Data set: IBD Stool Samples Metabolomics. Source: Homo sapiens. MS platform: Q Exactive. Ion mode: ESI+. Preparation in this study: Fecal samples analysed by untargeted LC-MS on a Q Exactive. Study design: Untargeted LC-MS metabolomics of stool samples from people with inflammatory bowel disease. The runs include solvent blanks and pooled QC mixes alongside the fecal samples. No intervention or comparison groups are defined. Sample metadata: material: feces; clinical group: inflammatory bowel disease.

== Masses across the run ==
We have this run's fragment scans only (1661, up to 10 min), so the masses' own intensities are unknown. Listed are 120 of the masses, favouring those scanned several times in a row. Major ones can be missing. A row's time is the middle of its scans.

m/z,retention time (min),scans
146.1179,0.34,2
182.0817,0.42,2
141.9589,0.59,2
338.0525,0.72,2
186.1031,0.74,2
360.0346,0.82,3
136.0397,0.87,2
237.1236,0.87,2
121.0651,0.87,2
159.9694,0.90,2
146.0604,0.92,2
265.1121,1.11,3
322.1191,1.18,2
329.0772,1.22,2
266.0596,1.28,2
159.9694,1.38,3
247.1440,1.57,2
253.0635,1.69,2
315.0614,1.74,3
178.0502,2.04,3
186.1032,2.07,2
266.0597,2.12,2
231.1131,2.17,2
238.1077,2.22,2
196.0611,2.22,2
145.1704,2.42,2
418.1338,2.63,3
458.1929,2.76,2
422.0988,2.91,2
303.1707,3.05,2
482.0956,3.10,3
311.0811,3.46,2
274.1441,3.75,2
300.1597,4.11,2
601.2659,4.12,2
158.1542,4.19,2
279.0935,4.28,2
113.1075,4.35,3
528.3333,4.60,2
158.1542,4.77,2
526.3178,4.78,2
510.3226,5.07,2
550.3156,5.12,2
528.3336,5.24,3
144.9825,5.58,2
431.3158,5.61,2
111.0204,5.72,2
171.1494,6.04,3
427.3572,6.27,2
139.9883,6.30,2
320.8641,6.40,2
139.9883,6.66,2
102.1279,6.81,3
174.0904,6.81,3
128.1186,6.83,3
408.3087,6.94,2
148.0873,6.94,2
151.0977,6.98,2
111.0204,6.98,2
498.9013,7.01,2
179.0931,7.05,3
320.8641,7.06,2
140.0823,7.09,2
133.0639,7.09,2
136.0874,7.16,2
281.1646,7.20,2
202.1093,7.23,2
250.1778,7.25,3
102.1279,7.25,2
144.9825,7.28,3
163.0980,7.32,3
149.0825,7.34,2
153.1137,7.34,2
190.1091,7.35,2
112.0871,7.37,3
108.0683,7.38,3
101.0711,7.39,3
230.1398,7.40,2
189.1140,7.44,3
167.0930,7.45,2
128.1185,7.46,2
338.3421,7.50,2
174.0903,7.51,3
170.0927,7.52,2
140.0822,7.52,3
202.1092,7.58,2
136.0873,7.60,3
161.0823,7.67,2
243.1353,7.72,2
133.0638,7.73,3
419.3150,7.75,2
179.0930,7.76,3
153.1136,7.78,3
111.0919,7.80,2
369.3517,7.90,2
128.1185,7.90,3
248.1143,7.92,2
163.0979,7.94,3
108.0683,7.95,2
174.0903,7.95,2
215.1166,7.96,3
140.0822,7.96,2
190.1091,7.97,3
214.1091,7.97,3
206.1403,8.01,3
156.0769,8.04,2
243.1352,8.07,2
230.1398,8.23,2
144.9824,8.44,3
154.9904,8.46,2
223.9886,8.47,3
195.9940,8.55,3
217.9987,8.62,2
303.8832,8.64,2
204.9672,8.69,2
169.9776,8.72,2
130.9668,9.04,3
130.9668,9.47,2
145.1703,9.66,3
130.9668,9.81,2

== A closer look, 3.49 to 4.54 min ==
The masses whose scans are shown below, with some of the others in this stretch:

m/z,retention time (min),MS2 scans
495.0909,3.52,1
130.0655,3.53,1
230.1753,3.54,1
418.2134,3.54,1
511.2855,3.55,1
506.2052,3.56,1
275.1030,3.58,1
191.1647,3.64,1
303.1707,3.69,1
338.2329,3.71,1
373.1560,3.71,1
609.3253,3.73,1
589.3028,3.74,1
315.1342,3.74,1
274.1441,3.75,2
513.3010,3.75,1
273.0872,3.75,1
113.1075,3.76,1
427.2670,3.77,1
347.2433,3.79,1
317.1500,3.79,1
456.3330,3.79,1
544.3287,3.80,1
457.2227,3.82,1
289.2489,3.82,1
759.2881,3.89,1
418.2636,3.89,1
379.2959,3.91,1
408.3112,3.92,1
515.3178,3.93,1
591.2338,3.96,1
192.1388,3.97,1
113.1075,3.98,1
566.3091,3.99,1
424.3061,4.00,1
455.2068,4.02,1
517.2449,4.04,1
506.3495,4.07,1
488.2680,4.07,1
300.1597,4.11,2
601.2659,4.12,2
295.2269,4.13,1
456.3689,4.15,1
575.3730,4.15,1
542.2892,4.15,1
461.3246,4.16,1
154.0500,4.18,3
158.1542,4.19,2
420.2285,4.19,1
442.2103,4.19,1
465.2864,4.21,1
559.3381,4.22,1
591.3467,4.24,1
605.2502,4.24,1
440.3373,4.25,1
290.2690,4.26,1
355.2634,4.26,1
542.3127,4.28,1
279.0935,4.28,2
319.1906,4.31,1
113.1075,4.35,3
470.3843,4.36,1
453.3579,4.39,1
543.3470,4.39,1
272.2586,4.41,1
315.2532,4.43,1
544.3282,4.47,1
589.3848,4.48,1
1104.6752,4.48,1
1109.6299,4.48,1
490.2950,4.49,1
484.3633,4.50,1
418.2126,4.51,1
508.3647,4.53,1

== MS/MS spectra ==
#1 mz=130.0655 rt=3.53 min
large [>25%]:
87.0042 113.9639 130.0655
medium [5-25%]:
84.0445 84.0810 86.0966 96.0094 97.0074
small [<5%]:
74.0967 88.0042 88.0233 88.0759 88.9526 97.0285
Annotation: The ion is C9H8N+. May be an in-source fragment.

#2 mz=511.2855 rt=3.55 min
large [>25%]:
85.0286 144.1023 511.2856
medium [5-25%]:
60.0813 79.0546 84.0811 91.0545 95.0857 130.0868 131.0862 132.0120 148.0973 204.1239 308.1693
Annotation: By mass alone: 144.1023 C7H14NO2+, 130.0868 C6H12NO2+, 91.0545 C7H7+, 85.0286 C4H5O2+, 60.0813 C3H10N+. Commonly read as 85.0286 (the acylcarnitine marker), though other structures fit. Formula: undetermined. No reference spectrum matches.

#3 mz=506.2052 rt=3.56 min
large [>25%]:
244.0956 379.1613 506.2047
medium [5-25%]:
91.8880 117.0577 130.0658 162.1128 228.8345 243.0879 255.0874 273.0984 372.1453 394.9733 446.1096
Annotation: By mass alone: 162.1128 C7H16NO3+, 130.0658 C9H8N+. Commonly read as 130.0658 (indole methylene), though other structures fit. Formula: undetermined. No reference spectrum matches.

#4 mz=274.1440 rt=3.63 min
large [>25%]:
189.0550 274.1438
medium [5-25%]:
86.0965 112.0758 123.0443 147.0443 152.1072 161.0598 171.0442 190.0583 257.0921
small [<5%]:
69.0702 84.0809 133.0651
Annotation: Tentatively O=C(C=CC=Cc1ccc(O)c(O)c1)N1CCCCC1 (C16H19NO3, [M+H]+). Class: Piperidines.
Candidates for C16H19NO3 [M+H]+, with the chance of each: 0.66 O=C(C=CC=Cc1ccc(O)c(O)c1)N1CCCCC1; 0.34 not listed

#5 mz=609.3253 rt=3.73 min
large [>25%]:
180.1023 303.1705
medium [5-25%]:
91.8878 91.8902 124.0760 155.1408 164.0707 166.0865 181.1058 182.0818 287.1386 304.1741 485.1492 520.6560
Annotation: By mass alone: 166.0865 C9H12NO2+, 124.0760 C7H10NO+. Formula: undetermined. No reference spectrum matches.

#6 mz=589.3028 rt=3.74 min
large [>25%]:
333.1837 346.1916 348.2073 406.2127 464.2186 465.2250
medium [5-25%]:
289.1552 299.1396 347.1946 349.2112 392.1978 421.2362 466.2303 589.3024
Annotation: C33H41N4O6+; most likely C33H40N4O6 as [M+H]+. No structure assigned.
Candidates for C33H40N4O6 [M+H]+, with the chance of each: 0.13 CC=C1C(=CC2=NC(=Cc3[nH]c(CC4NC(=O)C(CC)=C4C)c(C)c3CCC(=O)O)C(CCC(=O)O)=C2C)NC(=O)C1C (in silico); 0.87 not listed

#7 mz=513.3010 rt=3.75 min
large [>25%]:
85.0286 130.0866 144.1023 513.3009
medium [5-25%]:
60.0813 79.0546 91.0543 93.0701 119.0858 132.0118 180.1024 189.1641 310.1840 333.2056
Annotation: By mass alone: 144.1023 C7H14NO2+, 130.0866 C6H12NO2+, 119.0858 C9H11+, 85.0286 C4H5O2+, 60.0813 C3H10N+. Commonly read as 85.0286 (the acylcarnitine marker), though other structures fit. Formula: undetermined. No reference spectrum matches.

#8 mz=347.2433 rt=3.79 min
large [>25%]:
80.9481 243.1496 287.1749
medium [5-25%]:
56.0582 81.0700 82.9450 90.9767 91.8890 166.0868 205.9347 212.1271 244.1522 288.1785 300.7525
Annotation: The ion is C18H35O6+. A better scan would help confirm this. Some main peaks are unassigned, so the spectrum may be mixed.

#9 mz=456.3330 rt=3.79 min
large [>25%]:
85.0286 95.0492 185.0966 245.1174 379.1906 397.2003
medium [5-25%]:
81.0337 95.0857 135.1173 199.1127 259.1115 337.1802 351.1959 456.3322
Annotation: Tentative composition C25H46NO6+. A better scan would help confirm this.

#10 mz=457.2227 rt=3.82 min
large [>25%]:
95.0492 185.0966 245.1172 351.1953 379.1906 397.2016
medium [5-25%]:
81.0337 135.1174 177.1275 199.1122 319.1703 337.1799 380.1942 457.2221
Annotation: Losses from the precursor: C2H4O2 to 397.2016. C26H33O7+; most likely C26H32O7 as [M+H]+. No structure assigned.

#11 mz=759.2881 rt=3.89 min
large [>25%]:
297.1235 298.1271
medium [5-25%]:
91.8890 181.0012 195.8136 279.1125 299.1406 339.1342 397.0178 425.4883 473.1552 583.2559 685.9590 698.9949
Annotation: C39H43N4O12+; most likely C39H42N4O12 as [M+H]+. No structure assigned.

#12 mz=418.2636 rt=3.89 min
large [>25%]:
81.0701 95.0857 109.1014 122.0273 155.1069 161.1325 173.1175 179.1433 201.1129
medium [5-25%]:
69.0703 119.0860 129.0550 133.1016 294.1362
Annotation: C21H40NO5S+; most likely C21H39NO5S as [M+H]+. No structure assigned.

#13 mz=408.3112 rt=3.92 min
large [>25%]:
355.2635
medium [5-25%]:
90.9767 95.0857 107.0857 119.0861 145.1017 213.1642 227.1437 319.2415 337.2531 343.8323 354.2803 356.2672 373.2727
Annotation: Losses from the precursor: 3 H2O to 354.2803. [M+NH4]+ of C24H38O4; a weak lead is 7alpha-hydroxy-3-oxo-5beta-cholan-24-oate, CC(CCC(=O)O)C1CCC2C3C(O)CC4CC(=O)CCC4(C)C3CCC12C or something close to it. Class: Steroids and steroid derivatives.

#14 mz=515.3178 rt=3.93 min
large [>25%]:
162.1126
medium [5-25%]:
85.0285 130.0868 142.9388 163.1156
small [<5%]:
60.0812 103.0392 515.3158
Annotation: By mass alone: 162.1126 C7H16NO3+, 130.0868 C6H12NO2+, 85.0285 C4H5O2+. Formula: undetermined. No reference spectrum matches.

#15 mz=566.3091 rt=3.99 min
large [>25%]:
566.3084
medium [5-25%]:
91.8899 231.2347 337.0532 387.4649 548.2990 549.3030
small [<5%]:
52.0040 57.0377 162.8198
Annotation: Losses from the precursor: H2O to 548.2990. The ion is C31H45NNaO7+. This ion alone may not settle the call.

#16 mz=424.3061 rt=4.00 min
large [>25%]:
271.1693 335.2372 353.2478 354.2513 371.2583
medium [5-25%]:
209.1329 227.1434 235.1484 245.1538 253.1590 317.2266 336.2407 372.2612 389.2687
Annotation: Losses from the precursor: H2O + NH3 to 389.2687. Tentatively 7-Ketodeoxycholic acid, CC(CCC(=O)O)C1CCC2C3C(=O)CC4CC(O)CCC4(C)C3CC(O)C12C (C24H38O5, [M+NH4]+).
Candidates for C24H38O5 [M+NH4]+, with the chance of each: 0.67 7-Ketodeoxycholic acid, CC(CCC(=O)O)C1CCC2C3C(=O)CC4CC(O)CCC4(C)C3CC(O)C12C; 0.33 not listed

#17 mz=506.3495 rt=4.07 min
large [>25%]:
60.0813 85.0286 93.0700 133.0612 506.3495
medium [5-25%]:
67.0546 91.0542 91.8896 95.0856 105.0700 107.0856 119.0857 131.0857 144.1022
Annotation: A weak lead: CAR 22:5;O2, C29H47NO6, [M+H]+.

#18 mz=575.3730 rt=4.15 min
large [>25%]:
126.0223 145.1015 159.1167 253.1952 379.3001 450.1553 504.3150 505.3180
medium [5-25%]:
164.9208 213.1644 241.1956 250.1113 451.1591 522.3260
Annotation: [M+NH4]+ of C29H51NO7S; a weak lead is CC(CCCC(C)C1CCC2C3C(O)CC4CC(O)CCC4(C)C3CC(O)C12C)C(=O)NCCS(=O)(=O)O or something close to it.
Candidates for C29H51NO7S [M+NH4]+, with the chance of each: 0.25 CC(CCCC(C)C1CCC2C3C(O)CC4CC(O)CCC4(C)C3CC(O)C12C)C(=O)NCCS(=O)(=O)O; 0.75 not listed

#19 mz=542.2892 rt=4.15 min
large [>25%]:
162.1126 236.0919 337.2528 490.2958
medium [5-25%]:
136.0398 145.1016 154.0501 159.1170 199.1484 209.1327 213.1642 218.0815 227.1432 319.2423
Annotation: By mass alone: 162.1126 C7H16NO3+, 159.1170 C12H15+, 154.0501 C7H8NO3+, 145.1016 C11H13+. Formula: undetermined. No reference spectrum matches.

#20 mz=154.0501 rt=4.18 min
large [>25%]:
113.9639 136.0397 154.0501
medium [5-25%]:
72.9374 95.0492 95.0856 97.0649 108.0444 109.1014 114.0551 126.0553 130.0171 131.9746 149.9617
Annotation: Losses from the precursor: H2O to 136.0397, CO to 126.0553, CH2O2 to 108.0444. C7H8NO3+; most likely C7H7NO3 as [M+H]+. No structure assigned.

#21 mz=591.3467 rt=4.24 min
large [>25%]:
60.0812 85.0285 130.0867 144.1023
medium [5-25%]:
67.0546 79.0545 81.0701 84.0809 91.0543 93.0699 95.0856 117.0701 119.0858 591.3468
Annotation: By mass alone: 144.1023 C7H14NO2+, 130.0867 C6H12NO2+, 85.0285 C4H5O2+, 84.0809 C5H10N+, 60.0812 C3H10N+. Commonly read as 85.0285 (the acylcarnitine marker), though other structures fit. Formula candidates: C32H51N2O6S+, score 0.62. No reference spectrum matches.

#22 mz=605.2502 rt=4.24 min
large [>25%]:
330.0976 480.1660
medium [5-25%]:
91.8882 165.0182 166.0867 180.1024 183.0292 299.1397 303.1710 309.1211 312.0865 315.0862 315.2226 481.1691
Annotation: By mass alone: 166.0867 C9H12NO2+. Formula: undetermined. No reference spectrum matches.

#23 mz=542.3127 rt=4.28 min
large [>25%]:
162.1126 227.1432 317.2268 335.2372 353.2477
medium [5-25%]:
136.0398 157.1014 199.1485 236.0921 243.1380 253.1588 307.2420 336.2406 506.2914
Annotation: Losses from the precursor: 2 H2O to 506.2914. By mass alone: 162.1126 C7H16NO3+, 157.1014 C12H13+. Formula candidates: C31H44NO7+, score 0.73. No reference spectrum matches.

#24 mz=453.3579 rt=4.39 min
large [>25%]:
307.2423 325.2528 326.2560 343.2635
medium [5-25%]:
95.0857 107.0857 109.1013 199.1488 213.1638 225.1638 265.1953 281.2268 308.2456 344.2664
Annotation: The ion is C27H49O5+. Some main peaks are unassigned, so the spectrum may be mixed.

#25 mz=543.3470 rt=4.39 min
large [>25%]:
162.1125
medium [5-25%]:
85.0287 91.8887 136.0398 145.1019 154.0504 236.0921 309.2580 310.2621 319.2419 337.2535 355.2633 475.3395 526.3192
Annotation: By mass alone: 162.1125 C7H16NO3+, 154.0504 C7H8NO3+, 145.1019 C11H13+, 85.0287 C4H5O2+. Formula: undetermined. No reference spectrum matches.

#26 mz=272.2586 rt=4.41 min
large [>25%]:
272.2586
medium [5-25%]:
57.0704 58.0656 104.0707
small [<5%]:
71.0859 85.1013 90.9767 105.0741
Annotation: [M+H]+ of C16H33NO2; probably 2-(Dodecyldimethylammonio)acetate, CCCCCCCCCCCC[N+](C)(C)CC(=O)[O-] or a near isomer.

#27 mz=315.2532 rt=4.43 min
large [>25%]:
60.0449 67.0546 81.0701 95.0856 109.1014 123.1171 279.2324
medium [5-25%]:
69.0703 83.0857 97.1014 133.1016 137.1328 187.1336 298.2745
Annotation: Losses from the precursor: 2 H2O to 279.2324. The ion is C18H35O4+.

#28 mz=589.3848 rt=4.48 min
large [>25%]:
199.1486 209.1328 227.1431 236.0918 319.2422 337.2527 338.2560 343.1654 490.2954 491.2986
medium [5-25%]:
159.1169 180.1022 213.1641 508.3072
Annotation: By mass alone: 159.1169 C12H15+. Formula candidates: C33H53N2O7+, score 0.66. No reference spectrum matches.

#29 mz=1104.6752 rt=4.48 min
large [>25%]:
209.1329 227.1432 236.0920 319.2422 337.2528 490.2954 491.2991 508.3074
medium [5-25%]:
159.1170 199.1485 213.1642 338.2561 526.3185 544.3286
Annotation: C62H94N3O14+; most likely C31H45NO7 as [2M+NH4]+. No structure assigned. This ion alone may not settle the call.

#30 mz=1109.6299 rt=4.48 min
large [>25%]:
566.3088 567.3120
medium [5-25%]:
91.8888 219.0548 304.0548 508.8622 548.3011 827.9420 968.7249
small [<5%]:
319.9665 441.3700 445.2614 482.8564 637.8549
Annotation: Comes out with scan 29, and together they fit one molecule, C31H45NO7, as [2M+NH4]+ there and [2M+Na]+ here. The ion is then C62H90N2NaO14+.

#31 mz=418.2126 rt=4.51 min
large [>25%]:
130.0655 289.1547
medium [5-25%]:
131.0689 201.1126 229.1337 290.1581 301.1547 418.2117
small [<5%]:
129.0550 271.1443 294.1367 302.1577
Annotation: C25H28N3O3+; most likely C25H27N3O3 as [M+H]+. No structure assigned.

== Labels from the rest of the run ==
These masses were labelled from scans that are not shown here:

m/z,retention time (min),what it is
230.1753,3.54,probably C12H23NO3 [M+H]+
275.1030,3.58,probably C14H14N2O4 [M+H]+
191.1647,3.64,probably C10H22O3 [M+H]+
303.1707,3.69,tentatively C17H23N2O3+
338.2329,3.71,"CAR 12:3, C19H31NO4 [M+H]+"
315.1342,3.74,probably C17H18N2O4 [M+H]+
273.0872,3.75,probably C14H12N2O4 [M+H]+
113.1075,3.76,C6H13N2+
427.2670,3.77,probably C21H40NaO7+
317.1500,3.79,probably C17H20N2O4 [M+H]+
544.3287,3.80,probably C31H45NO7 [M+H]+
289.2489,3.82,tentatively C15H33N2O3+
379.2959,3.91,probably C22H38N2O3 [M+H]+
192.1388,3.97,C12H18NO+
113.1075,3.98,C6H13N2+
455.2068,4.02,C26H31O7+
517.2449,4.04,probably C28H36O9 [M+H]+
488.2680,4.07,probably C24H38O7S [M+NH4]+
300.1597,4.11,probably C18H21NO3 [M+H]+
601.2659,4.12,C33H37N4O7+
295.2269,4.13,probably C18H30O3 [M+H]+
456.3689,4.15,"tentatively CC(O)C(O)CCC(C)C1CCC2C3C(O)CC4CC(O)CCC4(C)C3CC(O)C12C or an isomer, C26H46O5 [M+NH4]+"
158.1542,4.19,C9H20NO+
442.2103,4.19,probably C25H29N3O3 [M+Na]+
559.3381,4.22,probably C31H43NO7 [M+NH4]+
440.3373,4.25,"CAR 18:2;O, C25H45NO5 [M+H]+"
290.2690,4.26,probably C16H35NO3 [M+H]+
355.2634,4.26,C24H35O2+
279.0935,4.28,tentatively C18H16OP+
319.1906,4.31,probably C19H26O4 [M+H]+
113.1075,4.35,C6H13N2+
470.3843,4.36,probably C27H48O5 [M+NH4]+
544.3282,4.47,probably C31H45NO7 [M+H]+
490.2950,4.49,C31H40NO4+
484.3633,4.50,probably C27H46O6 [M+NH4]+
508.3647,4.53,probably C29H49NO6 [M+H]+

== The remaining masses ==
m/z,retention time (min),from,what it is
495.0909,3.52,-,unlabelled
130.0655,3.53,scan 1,probably C9H8N+
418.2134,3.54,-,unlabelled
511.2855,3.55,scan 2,unlabelled
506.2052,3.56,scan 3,unlabelled
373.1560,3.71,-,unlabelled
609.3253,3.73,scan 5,unlabelled
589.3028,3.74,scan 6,probably C33H40N4O6 [M+H]+
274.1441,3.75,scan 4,"tentatively O=C(C=CC=Cc1ccc(O)c(O)c1)N1CCCCC1, C16H19NO3 [M+H]+"
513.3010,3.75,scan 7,unlabelled
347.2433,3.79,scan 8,probably C18H35O6+ (the spectrum may be mixed)
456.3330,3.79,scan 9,tentatively C25H46NO6+
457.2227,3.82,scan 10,probably C26H32O7 [M+H]+
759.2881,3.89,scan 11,probably C39H42N4O12 [M+H]+
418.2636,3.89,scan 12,probably C21H39NO5S [M+H]+
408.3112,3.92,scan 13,"tentatively 7alpha-hydroxy-3-oxo-5beta-cholan-24-oate or an isomer, C24H38O4 [M+NH4]+"
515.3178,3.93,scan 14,unlabelled
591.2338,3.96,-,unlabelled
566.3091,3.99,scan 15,probably C31H45NNaO7+
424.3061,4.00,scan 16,"tentatively 7-Ketodeoxycholic acid, C24H38O5 [M+NH4]+"
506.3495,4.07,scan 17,"tentatively CAR 22:5;O2, C29H47NO6 [M+H]+"
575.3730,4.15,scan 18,"tentatively CC(CCCC(C)C1CCC2C3C(O)CC4CC(O)CCC4(C)C3CC(O)C12C)C(=O)NCCS(=O)(=O)O or an isomer, C29H51NO7S [M+NH4]+"
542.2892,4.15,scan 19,unlabelled
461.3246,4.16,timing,probably [M+Na]+ of the molecule that gives 456.3689 (C26H46O5)
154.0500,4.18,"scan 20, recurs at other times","probably C7H7NO3 [M+H]+ (perhaps background, or a peak's tail)"
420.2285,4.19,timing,probably [M+H]+ of the molecule that gives 442.2103 (C25H29N3O3)
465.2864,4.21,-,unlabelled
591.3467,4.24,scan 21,unlabelled
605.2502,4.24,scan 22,unlabelled
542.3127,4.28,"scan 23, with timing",probably [M+H]+ of the molecule that gives 559.3381 (C31H43NO7)
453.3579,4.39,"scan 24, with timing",probably [M+H]+ of the molecule that gives 470.3843 (C27H48O5)
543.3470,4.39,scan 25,unlabelled
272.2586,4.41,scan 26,"likely 2-(Dodecyldimethylammonio)acetate or an isomer, C16H33NO2 [M+H]+, usually a lab contaminant"
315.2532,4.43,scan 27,C18H35O4+
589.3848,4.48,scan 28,unlabelled
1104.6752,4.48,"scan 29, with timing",probably [2M+NH4]+ of the molecule that gives 544.3282 (C31H45NO7)
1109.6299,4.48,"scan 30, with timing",probably [2M+Na]+ of the molecule that gives 544.3282 (C31H45NO7)
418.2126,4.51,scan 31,probably C25H27N3O3 [M+H]+

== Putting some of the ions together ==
- At 4.15 min, 2 masses probably come from one molecule, tentatively CC(O)C(O)CCC(C)C1CCC2C3C(O)CC4CC(O)CCC4(C)C3CC(O)C12C or an isomer (C26H46O5): 456.3689 [M+NH4]+ and 461.3246 [M+Na]+.
- At 4.19 min, 2 masses probably come from one molecule, C25H29N3O3: 442.2103 [M+Na]+ and 420.2285 [M+H]+.
- At 4.22 min, 2 masses probably come from one molecule, C31H43NO7: 559.3381 [M+NH4]+ and 542.3127 [M+H]+.
- At 4.36 min, 2 masses probably come from one molecule, C27H48O5: 470.3843 [M+NH4]+ and 453.3579 [M+H]+.
- At 4.47 min, 3 masses probably come from one molecule, C31H45NO7: 544.3282 [M+H]+, 1109.6299 [2M+Na]+ and 1104.6752 [2M+NH4]+.